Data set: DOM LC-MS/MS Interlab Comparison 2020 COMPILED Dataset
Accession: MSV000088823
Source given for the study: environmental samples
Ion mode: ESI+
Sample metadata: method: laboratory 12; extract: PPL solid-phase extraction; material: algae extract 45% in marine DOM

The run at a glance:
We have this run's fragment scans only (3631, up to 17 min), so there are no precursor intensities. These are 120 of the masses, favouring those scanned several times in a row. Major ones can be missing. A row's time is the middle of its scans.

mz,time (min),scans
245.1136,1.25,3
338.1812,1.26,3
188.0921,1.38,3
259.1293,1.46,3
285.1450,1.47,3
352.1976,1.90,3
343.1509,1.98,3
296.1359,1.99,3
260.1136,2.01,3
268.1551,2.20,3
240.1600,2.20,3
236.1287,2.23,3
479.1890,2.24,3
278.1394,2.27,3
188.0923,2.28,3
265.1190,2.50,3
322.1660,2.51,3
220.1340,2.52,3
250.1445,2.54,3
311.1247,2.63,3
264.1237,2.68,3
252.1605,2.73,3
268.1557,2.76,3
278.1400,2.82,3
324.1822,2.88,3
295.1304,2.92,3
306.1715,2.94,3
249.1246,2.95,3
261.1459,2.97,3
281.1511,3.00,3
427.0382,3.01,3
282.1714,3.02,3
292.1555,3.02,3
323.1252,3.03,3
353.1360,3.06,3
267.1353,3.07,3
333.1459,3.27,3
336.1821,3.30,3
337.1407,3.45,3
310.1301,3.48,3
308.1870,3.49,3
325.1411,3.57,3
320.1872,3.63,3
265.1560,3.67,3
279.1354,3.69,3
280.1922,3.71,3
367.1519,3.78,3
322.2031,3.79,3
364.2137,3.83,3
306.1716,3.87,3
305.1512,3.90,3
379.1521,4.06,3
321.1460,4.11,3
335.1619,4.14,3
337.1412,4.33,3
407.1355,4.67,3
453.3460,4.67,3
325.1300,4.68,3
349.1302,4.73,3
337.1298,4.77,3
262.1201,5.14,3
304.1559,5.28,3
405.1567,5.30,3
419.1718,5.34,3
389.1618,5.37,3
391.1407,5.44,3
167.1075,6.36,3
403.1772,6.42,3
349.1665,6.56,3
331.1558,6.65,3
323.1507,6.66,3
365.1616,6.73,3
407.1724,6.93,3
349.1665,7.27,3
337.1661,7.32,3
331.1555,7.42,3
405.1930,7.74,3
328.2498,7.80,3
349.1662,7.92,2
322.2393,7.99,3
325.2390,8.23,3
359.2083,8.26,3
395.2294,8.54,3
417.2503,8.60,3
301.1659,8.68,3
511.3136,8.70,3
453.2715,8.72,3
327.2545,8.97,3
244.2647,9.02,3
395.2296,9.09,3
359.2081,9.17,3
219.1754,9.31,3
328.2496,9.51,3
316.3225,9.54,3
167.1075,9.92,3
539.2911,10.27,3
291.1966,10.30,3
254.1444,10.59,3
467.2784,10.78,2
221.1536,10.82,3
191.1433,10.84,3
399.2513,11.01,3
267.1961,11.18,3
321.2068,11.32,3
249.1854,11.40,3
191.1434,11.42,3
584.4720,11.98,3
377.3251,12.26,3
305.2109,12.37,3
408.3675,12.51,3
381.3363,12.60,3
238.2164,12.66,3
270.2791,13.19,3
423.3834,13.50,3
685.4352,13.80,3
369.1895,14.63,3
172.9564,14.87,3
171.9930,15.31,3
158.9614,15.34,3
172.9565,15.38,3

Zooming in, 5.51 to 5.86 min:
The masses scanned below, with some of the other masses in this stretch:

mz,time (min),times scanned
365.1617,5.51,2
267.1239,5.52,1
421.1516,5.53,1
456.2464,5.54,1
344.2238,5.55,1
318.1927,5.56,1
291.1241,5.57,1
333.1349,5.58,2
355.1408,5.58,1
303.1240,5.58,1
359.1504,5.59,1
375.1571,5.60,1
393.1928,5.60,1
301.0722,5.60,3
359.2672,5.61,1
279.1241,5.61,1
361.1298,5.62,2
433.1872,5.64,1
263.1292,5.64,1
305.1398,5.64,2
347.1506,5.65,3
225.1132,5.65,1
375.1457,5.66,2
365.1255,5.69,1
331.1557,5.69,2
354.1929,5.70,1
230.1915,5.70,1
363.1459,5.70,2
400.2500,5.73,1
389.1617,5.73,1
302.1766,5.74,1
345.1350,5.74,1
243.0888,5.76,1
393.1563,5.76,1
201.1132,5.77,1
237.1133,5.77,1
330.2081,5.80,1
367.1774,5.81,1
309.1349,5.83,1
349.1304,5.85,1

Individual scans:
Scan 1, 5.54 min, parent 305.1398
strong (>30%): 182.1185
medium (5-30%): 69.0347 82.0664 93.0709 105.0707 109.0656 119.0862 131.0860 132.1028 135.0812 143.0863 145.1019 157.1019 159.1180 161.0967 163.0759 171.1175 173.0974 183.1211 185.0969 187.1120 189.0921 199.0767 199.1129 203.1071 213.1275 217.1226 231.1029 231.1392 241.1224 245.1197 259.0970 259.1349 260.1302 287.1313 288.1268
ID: C17H21O5+; most likely C17H20O5 as [M+H]+. No structure assigned. Confidence 0.83.
Fragment ions: 287.1313 C17H19O4+ (H2O lost) | 259.1349 C16H19O3+ (CH2O2 lost) | 259.0970 C15H15O4+ (C2H6O lost) | 245.1197 C15H17O3+ (C2H4O2 lost) | 241.1224 C16H17O2+ (CH2O2 + H2O lost) | 231.1392 C15H19O2+ (C2H2O3 lost) | 231.1029 C14H15O3+ (C3H6O2 lost) | 217.1226 C14H17O2+ (C3H4O3 lost) | 213.1275 C15H17O+ (C2H4O4 lost) | 203.1071 C13H15O2+ | 199.1129 C14H15O+ | 199.0767 C13H11O2+ | 189.0921 C12H13O2+ | 187.1120 C13H15O+ | 185.0969 C13H13O+ | 173.0974 C12H13O+ | 171.1175 C13H15+ | 163.0759 C10H11O2+ | 161.0967 C11H13O+ | 159.1180 C12H15+ | 157.1019 C12H13+ | 145.1019 C11H13+ | 143.0863 C11H11+ | 131.0860 C10H11+ | 119.0862 C9H11+ | 109.0656 C7H9O+ | 105.0707 C8H9+ | 93.0709 C7H9+ | 69.0347 C4H5O+

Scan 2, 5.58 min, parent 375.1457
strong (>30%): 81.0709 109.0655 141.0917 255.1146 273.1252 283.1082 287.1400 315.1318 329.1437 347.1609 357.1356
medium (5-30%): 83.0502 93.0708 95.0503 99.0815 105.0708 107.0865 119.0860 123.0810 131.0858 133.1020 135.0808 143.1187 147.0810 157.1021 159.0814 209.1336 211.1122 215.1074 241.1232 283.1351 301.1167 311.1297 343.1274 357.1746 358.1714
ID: Precursor loses H2O to 357.1356, CH2O2 + H2O to 311.1297. Fragments with one fitting formula: 157.1021 C12H13+, 131.0858 C10H11+, 119.0860 C9H11+, 107.0865 C8H11+, 105.0708 C8H9+, 99.0815 C6H11O+, 95.0503 C6H7O+, 93.0708 C7H9+, 83.0502 C5H7O+, 81.0709 C6H9+. No confident formula. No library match.

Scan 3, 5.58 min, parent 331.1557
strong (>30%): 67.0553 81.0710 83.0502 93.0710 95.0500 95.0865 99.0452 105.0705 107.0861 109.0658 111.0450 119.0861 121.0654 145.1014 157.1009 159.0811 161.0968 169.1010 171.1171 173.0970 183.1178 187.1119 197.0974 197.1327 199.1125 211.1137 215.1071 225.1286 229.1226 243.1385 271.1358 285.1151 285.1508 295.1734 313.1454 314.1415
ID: C19H23O5+; most likely C19H22O5 as [M+H]+. No structure assigned. Confidence 0.84.
Ranked candidates for C19H22O5 [M+H]+: Maoecrystal V, CC1C(=O)C23CCC1CC21OC2C(C)(C)C=CC(=O)C23COC1=O 0.05 | Ineleganolide, C=C(C)C1CC(=O)C2C3OC4(C)CC5OC(=O)C(C2C1)C5C4C3=O 0.05 | other 0.90
Fragment ions: 313.1454 C19H21O4+ (H2O lost) | 285.1508 C18H21O3+ (CH2O2 lost) | 285.1151 C17H17O4+ (C2H6O lost) | 271.1358 C17H19O3+ (C2H4O2 lost) | 243.1385 C16H19O2+ (C3H4O3 lost) | 229.1226 C15H17O2+ | 225.1286 C16H17O+ | 215.1071 C14H15O2+ | 211.1137 C15H15O+ | 199.1125 C14H15O+ | 197.1327 C15H17+ | 197.0974 C14H13O+ | 187.1119 C13H15O+ | 183.1178 C14H15+ | 173.0970 C12H13O+ | 171.1171 C13H15+ | 161.0968 C11H13O+ | 159.0811 C11H11O+ | 145.1014 C11H13+ | 121.0654 C8H9O+ | 119.0861 C9H11+ | 111.0450 C6H7O2+ | 109.0658 C7H9O+ | 107.0861 C8H11+ | 105.0705 C8H9+ | 99.0452 C5H7O2+ | 95.0865 C7H11+ | 95.0500 C6H7O+ | 93.0710 C7H9+ | 83.0502 C5H7O+ | 81.0710 C6H9+ | 67.0553 C5H7+

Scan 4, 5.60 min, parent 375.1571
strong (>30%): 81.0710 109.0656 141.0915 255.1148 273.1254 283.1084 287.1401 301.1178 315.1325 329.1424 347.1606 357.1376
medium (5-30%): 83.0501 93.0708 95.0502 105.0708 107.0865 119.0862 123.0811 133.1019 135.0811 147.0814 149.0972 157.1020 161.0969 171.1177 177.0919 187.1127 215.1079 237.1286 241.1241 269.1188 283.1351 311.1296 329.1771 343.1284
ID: Fragments with one fitting formula: 171.1177 C13H15+, 157.1020 C12H13+, 149.0972 C10H13O+, 119.0862 C9H11+, 107.0865 C8H11+, 105.0708 C8H9+, 95.0502 C6H7O+, 93.0708 C7H9+, 83.0501 C5H7O+, 81.0710 C6H9+. Tentative formulas, best first: C19H23N2O6+ 0.35. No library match.

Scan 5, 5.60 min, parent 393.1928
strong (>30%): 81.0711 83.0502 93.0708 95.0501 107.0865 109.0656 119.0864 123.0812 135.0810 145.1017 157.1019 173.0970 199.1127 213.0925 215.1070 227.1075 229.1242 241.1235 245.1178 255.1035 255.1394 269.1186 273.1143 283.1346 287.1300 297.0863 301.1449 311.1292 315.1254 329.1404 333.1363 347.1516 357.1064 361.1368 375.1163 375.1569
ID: Ion formula probably C21H29O7+. Confidence 0.60.
Fragment ions: 347.1516 C19H23O6+ (C2H6O lost) | 333.1363 C18H21O6+ (C3H8O lost) | 329.1404 C19H21O5+ | 315.1254 C18H19O5+ | 311.1292 C19H19O4+ | 301.1449 C18H21O4+ (C3H8O3 lost) | 287.1300 C17H19O4+ | 283.1346 C18H19O3+ | 273.1143 C16H17O4+ | 255.1394 C17H19O2+ | 245.1178 C15H17O3+ | 241.1235 C16H17O2+ | 229.1242 C15H17O2+ | 227.1075 C15H15O2+ | 215.1070 C14H15O2+ | 213.0925 C14H13O2+ | 199.1127 C14H15O+ | 173.0970 C12H13O+ | 157.1019 C12H13+ | 145.1017 C11H13+ | 119.0864 C9H11+ | 109.0656 C7H9O+ | 107.0865 C8H11+ | 95.0501 C6H7O+ | 93.0708 C7H9+ | 83.0502 C5H7O+ | 81.0711 C6H9+

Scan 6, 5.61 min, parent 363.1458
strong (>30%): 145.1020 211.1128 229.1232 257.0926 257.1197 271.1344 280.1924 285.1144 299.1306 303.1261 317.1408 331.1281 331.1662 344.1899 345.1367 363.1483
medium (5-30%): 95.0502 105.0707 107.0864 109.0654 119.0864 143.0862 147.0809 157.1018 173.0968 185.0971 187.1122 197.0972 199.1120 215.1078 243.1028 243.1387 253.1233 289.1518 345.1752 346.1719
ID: C19H23O7+; most likely C19H22O7 as [M+H]+. No structure assigned. Confidence 0.94.
Ranked candidates for C19H22O7 [M+H]+: Nagilactone C, CC(C)c1oc(=O)cc2c1C(O)C1OC(=O)C3(C)C(O)C4OC4C2(C)C13 0.19 | CC1C(=O)OC2CC34C5OC(=O)C3(OC3OC(=O)C(C)C34C(C)C5C)C21 0.11 | CC(CO)C1OC(=O)C=C2C3(C)CC4OC4C4(C)C(=O)OC(C34)C3OC213 0.05 | Diosbulbin C, CC12CC(c3ccoc3)OC13CC(OC3=O)C1C(C(=O)O)CC(O)CC12 0.05 | other 0.60
Fragment ions: 363.1483 C19H23O7+ precursor | 345.1367 C19H21O6+ (H2O lost) | 317.1408 C18H21O5+ (CH2O2 lost) | 303.1261 C17H19O5+ (C2H4O2 lost) | 299.1306 C18H19O4+ (CH2O2 + H2O lost) | 285.1144 C17H17O4+ (C2H6O3 lost) | 271.1344 C17H19O3+ (C2H4O4 lost) | 257.1197 C16H17O3+ | 253.1233 C17H17O2+ | 243.1387 C16H19O2+ | 243.1028 C15H15O3+ | 229.1232 C15H17O2+ | 215.1078 C14H15O2+ | 211.1128 C15H15O+ | 199.1120 C14H15O+ | 197.0972 C14H13O+ | 187.1122 C13H15O+ | 185.0971 C13H13O+ | 173.0968 C12H13O+ | 157.1018 C12H13+ | 147.0809 C10H11O+ | 145.1020 C11H13+ | 143.0862 C11H11+ | 119.0864 C9H11+ | 109.0654 C7H9O+ | 107.0864 C8H11+ | 105.0707 C8H9+ | 95.0502 C6H7O+

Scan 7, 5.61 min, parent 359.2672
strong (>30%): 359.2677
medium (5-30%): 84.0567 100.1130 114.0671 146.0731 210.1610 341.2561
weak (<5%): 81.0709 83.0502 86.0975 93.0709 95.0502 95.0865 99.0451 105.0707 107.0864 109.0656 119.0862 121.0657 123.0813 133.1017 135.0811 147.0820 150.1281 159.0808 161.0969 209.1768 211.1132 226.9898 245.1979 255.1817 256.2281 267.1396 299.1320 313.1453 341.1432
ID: Ion formula probably C17H35N4O4+. Confidence 0.64.
Fragment ions: 359.2677 C17H35N4O4+ precursor | 341.2561 C17H33N4O3+ (H2O lost) | 256.2281 C15H30NO2+ | 255.1817 C12H23N4O2+ | 245.1979 C11H25N4O2+ | 210.1610 C11H20N3O+ | 209.1768 C11H21N4+ | 161.0969 C11H13O+ | 159.0808 C11H11O+ | 150.1281 C10H16N+ | 147.0820 C10H11O+ | 121.0657 C8H9O+ | 119.0862 C9H11+ | 114.0671 C4H8N3O+ | 109.0656 C7H9O+ | 107.0864 C8H11+ | 105.0707 C8H9+ | 100.1130 C6H14N+ | 99.0451 C5H7O2+ | 95.0865 C7H11+ | 95.0502 C6H7O+ | 93.0709 C7H9+ | 86.0975 C5H12N+ | 84.0567 C3H6N3+ | 83.0502 C5H7O+ | 81.0709 C6H9+

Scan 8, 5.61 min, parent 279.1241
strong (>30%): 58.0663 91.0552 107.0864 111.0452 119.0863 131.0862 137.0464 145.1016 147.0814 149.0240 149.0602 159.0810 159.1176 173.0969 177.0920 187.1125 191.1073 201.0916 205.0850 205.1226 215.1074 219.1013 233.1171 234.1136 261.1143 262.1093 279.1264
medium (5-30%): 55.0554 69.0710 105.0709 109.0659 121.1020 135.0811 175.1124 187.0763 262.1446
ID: Precursor loses H2O to 261.1143, CH2O2 + H2O to 215.1074, C2H2O3 to 205.1226, C5H8O4 to 147.0814. Fragments with one fitting formula: 159.1176 C12H15+, 145.1016 C11H13+, 131.0862 C10H11+, 119.0863 C9H11+, 111.0452 C6H7O2+, 109.0659 C7H9O+, 107.0864 C8H11+, 105.0709 C8H9+, 91.0552 C7H7+, 69.0710 C5H9+, 58.0663 C3H8N+, 55.0554 C4H7+. No confident formula. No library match.

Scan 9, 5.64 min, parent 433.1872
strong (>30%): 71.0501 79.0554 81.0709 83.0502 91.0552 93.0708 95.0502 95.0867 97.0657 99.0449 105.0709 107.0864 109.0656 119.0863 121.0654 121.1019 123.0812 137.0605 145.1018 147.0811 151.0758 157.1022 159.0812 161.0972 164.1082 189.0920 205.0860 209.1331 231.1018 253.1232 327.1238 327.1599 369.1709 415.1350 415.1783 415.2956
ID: Ion formula probably C23H29O8+. Confidence 0.84.
Fragment ions: 415.1783 C23H27O7+ (H2O lost) | 369.1709 C22H25O5+ (CH2O2 + H2O lost) | 327.1599 C20H23O4+ | 327.1238 C19H19O5+ | 253.1232 C17H17O2+ | 231.1018 C14H15O3+ | 209.1331 C16H17+ | 205.0860 C12H13O3+ | 189.0920 C12H13O2+ | 161.0972 C11H13O+ | 159.0812 C11H11O+ | 157.1022 C12H13+ | 151.0758 C9H11O2+ | 147.0811 C10H11O+ | 145.1018 C11H13+ | 137.0605 C8H9O2+ | 121.0654 C8H9O+ | 119.0863 C9H11+ | 109.0656 C7H9O+ | 107.0864 C8H11+ | 105.0709 C8H9+ | 99.0449 C5H7O2+ | 97.0657 C6H9O+ | 95.0867 C7H11+ | 95.0502 C6H7O+ | 93.0708 C7H9+ | 91.0552 C7H7+ | 83.0502 C5H7O+ | 81.0709 C6H9+ | 79.0554 C6H7+ | 71.0501 C4H7O+

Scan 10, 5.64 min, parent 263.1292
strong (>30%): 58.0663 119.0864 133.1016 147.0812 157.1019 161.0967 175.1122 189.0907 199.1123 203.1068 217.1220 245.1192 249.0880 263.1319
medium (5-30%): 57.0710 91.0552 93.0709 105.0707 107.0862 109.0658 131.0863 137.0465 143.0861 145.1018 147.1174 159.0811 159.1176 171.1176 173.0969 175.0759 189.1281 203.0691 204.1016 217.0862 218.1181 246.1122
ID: C15H19O4+; most likely C15H18O4 as [M+H]+. No structure assigned. Confidence 0.96.
Fragment ions: 263.1319 C15H19O4+ precursor | 245.1192 C15H17O3+ (H2O lost) | 217.0862 C13H13O3+ (C2H6O lost) | 203.1068 C13H15O2+ (C2H4O2 lost) | 199.1123 C14H15O+ (CH2O2 + H2O lost) | 189.1281 C13H17O+ (C2H2O3 lost) | 175.1122 C12H15O+ (C3H4O3 lost) | 175.0759 C11H11O2+ (C4H8O2 lost) | 173.0969 C12H13O+ (C3H6O3 lost) | 171.1176 C13H15+ (C2H4O4 lost) | 161.0967 C11H13O+ | 159.1176 C12H15+ | 159.0811 C11H11O+ | 157.1019 C12H13+ | 147.1174 C11H15+ | 147.0812 C10H11O+ | 145.1018 C11H13+ | 143.0861 C11H11+ | 131.0863 C10H11+ | 119.0864 C9H11+ | 109.0658 C7H9O+ | 107.0862 C8H11+ | 105.0707 C8H9+ | 93.0709 C7H9+ | 91.0552 C7H7+ | 57.0710 C4H9+

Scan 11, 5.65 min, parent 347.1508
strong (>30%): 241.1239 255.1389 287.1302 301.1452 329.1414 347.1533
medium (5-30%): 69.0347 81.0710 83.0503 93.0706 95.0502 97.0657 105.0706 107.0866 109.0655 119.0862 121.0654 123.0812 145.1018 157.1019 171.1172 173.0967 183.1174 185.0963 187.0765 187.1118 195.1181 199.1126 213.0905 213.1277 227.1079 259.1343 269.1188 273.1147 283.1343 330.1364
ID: Ion formula C19H23O6+; adduct and structure open. Confidence 1.00.
Fragment ions: 347.1533 C19H23O6+ precursor | 329.1414 C19H21O5+ (H2O lost) | 301.1452 C18H21O4+ (CH2O2 lost) | 287.1302 C17H19O4+ (C2H4O2 lost) | 283.1343 C18H19O3+ (CH2O2 + H2O lost) | 273.1147 C16H17O4+ (C3H6O2 lost) | 269.1188 C17H17O3+ (C2H6O3 lost) | 259.1343 C16H19O3+ (C3H4O3 lost) | 255.1389 C17H19O2+ (C2H4O4 lost) | 241.1239 C16H17O2+ | 227.1079 C15H15O2+ | 213.1277 C15H17O+ | 199.1126 C14H15O+ | 195.1181 C15H15+ | 187.1118 C13H15O+ | 187.0765 C12H11O2+ | 185.0963 C13H13O+ | 183.1174 C14H15+ | 173.0967 C12H13O+ | 171.1172 C13H15+ | 157.1019 C12H13+ | 145.1018 C11H13+ | 121.0654 C8H9O+ | 119.0862 C9H11+ | 109.0655 C7H9O+ | 107.0866 C8H11+ | 105.0706 C8H9+ | 97.0657 C6H9O+ | 95.0502 C6H7O+ | 93.0706 C7H9+ | 83.0503 C5H7O+ | 81.0710 C6H9+ | 69.0347 C4H5O+

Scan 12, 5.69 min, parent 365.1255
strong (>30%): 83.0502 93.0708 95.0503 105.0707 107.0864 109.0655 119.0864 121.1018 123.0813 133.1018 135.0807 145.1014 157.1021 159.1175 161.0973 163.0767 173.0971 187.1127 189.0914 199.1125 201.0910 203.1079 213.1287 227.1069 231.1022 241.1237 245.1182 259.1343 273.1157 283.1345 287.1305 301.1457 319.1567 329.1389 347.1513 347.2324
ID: Reads as calcium adduct ion (CaC15H26O6Na+). Confidence 0.52.

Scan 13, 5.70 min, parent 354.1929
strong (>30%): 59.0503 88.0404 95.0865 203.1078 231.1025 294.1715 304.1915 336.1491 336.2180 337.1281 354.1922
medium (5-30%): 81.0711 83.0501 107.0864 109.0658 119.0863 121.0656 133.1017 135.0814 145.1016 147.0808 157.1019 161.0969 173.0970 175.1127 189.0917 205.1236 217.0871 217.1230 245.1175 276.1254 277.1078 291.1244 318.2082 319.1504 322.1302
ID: Ion formula probably C18H28NO6+. Confidence 0.72.
Fragment ions: 354.1922 C18H28NO6+ precursor | 294.1715 C16H24NO4+ (C2H4O2 lost) | 291.1244 C16H19O5+ | 277.1078 C15H17O5+ | 276.1254 C15H18NO4+ | 245.1175 C15H17O3+ | 217.1230 C14H17O2+ | 205.1236 C13H17O2+ | 203.1078 C13H15O2+ | 189.0917 C12H13O2+ | 175.1127 C12H15O+ | 173.0970 C12H13O+ | 161.0969 C11H13O+ | 157.1019 C12H13+ | 147.0808 C10H11O+ | 145.1016 C11H13+ | 121.0656 C8H9O+ | 119.0863 C9H11+ | 109.0658 C7H9O+ | 107.0864 C8H11+ | 95.0865 C7H11+ | 83.0501 C5H7O+ | 81.0711 C6H9+ | 59.0503 C3H7O+

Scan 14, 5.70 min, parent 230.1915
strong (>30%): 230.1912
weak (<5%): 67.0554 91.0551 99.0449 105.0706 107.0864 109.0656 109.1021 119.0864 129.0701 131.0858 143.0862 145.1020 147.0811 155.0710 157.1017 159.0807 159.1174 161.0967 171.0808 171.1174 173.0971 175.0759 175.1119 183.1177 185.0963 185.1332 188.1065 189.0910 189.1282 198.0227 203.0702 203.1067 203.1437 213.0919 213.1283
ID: Ion formula probably C16H24N+.

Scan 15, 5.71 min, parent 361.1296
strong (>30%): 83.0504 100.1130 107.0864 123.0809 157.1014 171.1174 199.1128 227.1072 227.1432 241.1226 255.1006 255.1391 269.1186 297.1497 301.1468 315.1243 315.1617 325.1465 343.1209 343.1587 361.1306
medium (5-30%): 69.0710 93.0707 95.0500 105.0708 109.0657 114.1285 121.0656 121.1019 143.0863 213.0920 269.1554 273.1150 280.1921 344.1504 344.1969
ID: Ion formula probably C19H21O7+. Confidence 0.84.
Fragment ions: 361.1306 C19H21O7+ precursor | 343.1209 C19H19O6+ (H2O lost) | 315.1243 C18H19O5+ (CH2O2 lost) | 273.1150 C16H17O4+ (C3H4O3 lost) | 269.1186 C17H17O3+ (C2H4O4 lost) | 255.1391 C17H19O2+ | 241.1226 C16H17O2+ | 227.1432 C16H19O+ | 227.1072 C15H15O2+ | 213.0920 C14H13O2+ | 199.1128 C14H15O+ | 171.1174 C13H15+ | 157.1014 C12H13+ | 143.0863 C11H11+ | 121.0656 C8H9O+ | 109.0657 C7H9O+ | 107.0864 C8H11+ | 105.0708 C8H9+ | 95.0500 C6H7O+ | 93.0707 C7H9+ | 83.0504 C5H7O+ | 69.0710 C5H9+

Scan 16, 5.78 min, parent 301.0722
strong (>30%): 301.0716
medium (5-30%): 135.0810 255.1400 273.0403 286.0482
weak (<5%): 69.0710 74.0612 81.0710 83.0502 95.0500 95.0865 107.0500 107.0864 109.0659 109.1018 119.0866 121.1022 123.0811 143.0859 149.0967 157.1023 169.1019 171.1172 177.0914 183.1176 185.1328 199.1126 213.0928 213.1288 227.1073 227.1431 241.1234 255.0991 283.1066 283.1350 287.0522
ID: Ion formula C16H13O6+; adduct and structure open.

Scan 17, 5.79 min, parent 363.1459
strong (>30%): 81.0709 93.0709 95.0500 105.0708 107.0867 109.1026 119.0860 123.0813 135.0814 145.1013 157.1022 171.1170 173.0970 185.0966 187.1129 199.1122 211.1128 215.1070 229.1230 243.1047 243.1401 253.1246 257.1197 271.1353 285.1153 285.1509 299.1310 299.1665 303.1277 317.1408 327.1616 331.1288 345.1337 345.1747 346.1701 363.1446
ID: C19H23O7+; most likely C19H22O7 as [M+H]+. No structure assigned. Confidence 0.77.
Ranked candidates for C19H22O7 [M+H]+: Nagilactone C, CC(C)c1oc(=O)cc2c1C(O)C1OC(=O)C3(C)C(O)C4OC4C2(C)C13 0.15 | other 0.85
Fragment ions: 363.1446 C19H23O7+ precursor | 345.1337 C19H21O6+ (H2O lost) | 317.1408 C18H21O5+ (CH2O2 lost) | 299.1310 C18H19O4+ (CH2O2 + H2O lost) | 285.1509 C18H21O3+ (CH2O4 lost) | 285.1153 C17H17O4+ (C2H6O3 lost) | 271.1353 C17H19O3+ (C2H4O4 lost) | 257.1197 C16H17O3+ | 253.1246 C17H17O2+ | 243.1401 C16H19O2+ | 229.1230 C15H17O2+ | 215.1070 C14H15O2+ | 211.1128 C15H15O+ | 199.1122 C14H15O+ | 187.1129 C13H15O+ | 185.0966 C13H13O+ | 173.0970 C12H13O+ | 171.1170 C13H15+ | 157.1022 C12H13+ | 145.1013 C11H13+ | 119.0860 C9H11+ | 109.1026 C8H13+ | 107.0867 C8H11+ | 105.0708 C8H9+ | 95.0500 C6H7O+ | 93.0709 C7H9+ | 81.0709 C6H9+

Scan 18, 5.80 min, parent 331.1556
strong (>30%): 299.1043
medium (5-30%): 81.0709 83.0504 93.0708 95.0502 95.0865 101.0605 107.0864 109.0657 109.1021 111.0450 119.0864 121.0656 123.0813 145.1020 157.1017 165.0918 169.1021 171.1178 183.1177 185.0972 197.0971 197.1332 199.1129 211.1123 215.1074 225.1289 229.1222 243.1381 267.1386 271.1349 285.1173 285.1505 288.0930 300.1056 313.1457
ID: C19H23O5+; most likely C19H22O5 as [M+H]+. No structure assigned. Confidence 0.86.
Fragment ions: 313.1457 C19H21O4+ (H2O lost) | 285.1505 C18H21O3+ (CH2O2 lost) | 271.1349 C17H19O3+ (C2H4O2 lost) | 267.1386 C18H19O2+ (CH2O2 + H2O lost) | 243.1381 C16H19O2+ (C3H4O3 lost) | 225.1289 C16H17O+ | 215.1074 C14H15O2+ | 211.1123 C15H15O+ | 199.1129 C14H15O+ | 197.1332 C15H17+ | 197.0971 C14H13O+ | 185.0972 C13H13O+ | 183.1177 C14H15+ | 171.1178 C13H15+ | 169.1021 C13H13+ | 165.0918 C10H13O2+ | 157.1017 C12H13+ | 145.1020 C11H13+ | 121.0656 C8H9O+ | 119.0864 C9H11+ | 111.0450 C6H7O2+ | 109.1021 C8H13+ | 109.0657 C7H9O+ | 107.0864 C8H11+ | 101.0605 C5H9O2+ | 95.0865 C7H11+ | 95.0502 C6H7O+ | 93.0708 C7H9+ | 83.0504 C5H7O+ | 81.0709 C6H9+

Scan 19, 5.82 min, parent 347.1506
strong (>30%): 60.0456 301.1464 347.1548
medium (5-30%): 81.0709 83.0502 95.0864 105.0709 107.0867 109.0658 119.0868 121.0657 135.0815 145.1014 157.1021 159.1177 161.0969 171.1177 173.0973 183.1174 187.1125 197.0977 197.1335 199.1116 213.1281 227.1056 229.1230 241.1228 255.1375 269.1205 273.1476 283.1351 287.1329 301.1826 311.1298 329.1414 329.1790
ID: Precursor loses H2O to 329.1414, CH2O2 to 301.1464, CH2O2 + H2O to 283.1351, C6H8O6 to 171.1177. Fragments with one fitting formula: 171.1177 C13H15+, 159.1177 C12H15+, 157.1021 C12H13+, 145.1014 C11H13+, 121.0657 C8H9O+, 119.0868 C9H11+, 109.0658 C7H9O+, 107.0867 C8H11+, 105.0709 C8H9+, 95.0864 C7H11+, 83.0502 C5H7O+, 81.0709 C6H9+, 60.0456 C2H6NO+. Tentative formulas, best first: C20H19N4O2+ 0.16. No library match.

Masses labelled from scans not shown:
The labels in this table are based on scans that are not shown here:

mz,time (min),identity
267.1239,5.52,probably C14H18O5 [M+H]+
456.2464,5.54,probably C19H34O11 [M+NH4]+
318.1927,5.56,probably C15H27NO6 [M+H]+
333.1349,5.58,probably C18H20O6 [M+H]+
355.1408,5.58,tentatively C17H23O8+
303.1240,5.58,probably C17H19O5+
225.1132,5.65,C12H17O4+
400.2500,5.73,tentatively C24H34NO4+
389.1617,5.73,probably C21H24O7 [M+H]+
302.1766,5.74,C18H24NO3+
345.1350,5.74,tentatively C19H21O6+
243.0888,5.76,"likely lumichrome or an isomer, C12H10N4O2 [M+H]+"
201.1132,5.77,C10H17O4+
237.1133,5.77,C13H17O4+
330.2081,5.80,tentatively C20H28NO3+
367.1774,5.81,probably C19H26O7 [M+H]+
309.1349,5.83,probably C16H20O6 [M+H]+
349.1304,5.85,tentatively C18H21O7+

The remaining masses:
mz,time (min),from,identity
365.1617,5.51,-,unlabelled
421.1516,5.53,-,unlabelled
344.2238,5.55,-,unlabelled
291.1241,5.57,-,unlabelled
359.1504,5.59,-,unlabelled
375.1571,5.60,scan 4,unlabelled
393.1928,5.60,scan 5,tentatively C21H29O7+
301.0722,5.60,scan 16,probably C16H13O6+
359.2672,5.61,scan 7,tentatively C17H35N4O4+
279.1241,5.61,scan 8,unlabelled
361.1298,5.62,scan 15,tentatively C19H21O7+
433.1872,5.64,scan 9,tentatively C23H29O8+
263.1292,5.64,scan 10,probably C15H18O4 [M+H]+
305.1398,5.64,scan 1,probably C17H20O5 [M+H]+
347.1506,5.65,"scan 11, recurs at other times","C19H23O6+ (perhaps background, or a peak's tail)"
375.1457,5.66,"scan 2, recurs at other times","unlabelled (perhaps background, or a peak's tail)"
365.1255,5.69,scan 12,probably a calcium adduct ion
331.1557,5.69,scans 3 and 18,probably C19H22O5 [M+H]+
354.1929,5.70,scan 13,tentatively C18H28NO6+
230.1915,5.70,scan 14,tentatively C16H24N+
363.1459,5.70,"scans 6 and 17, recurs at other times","probably C19H22O7 [M+H]+ (perhaps background, or a peak's tail)"
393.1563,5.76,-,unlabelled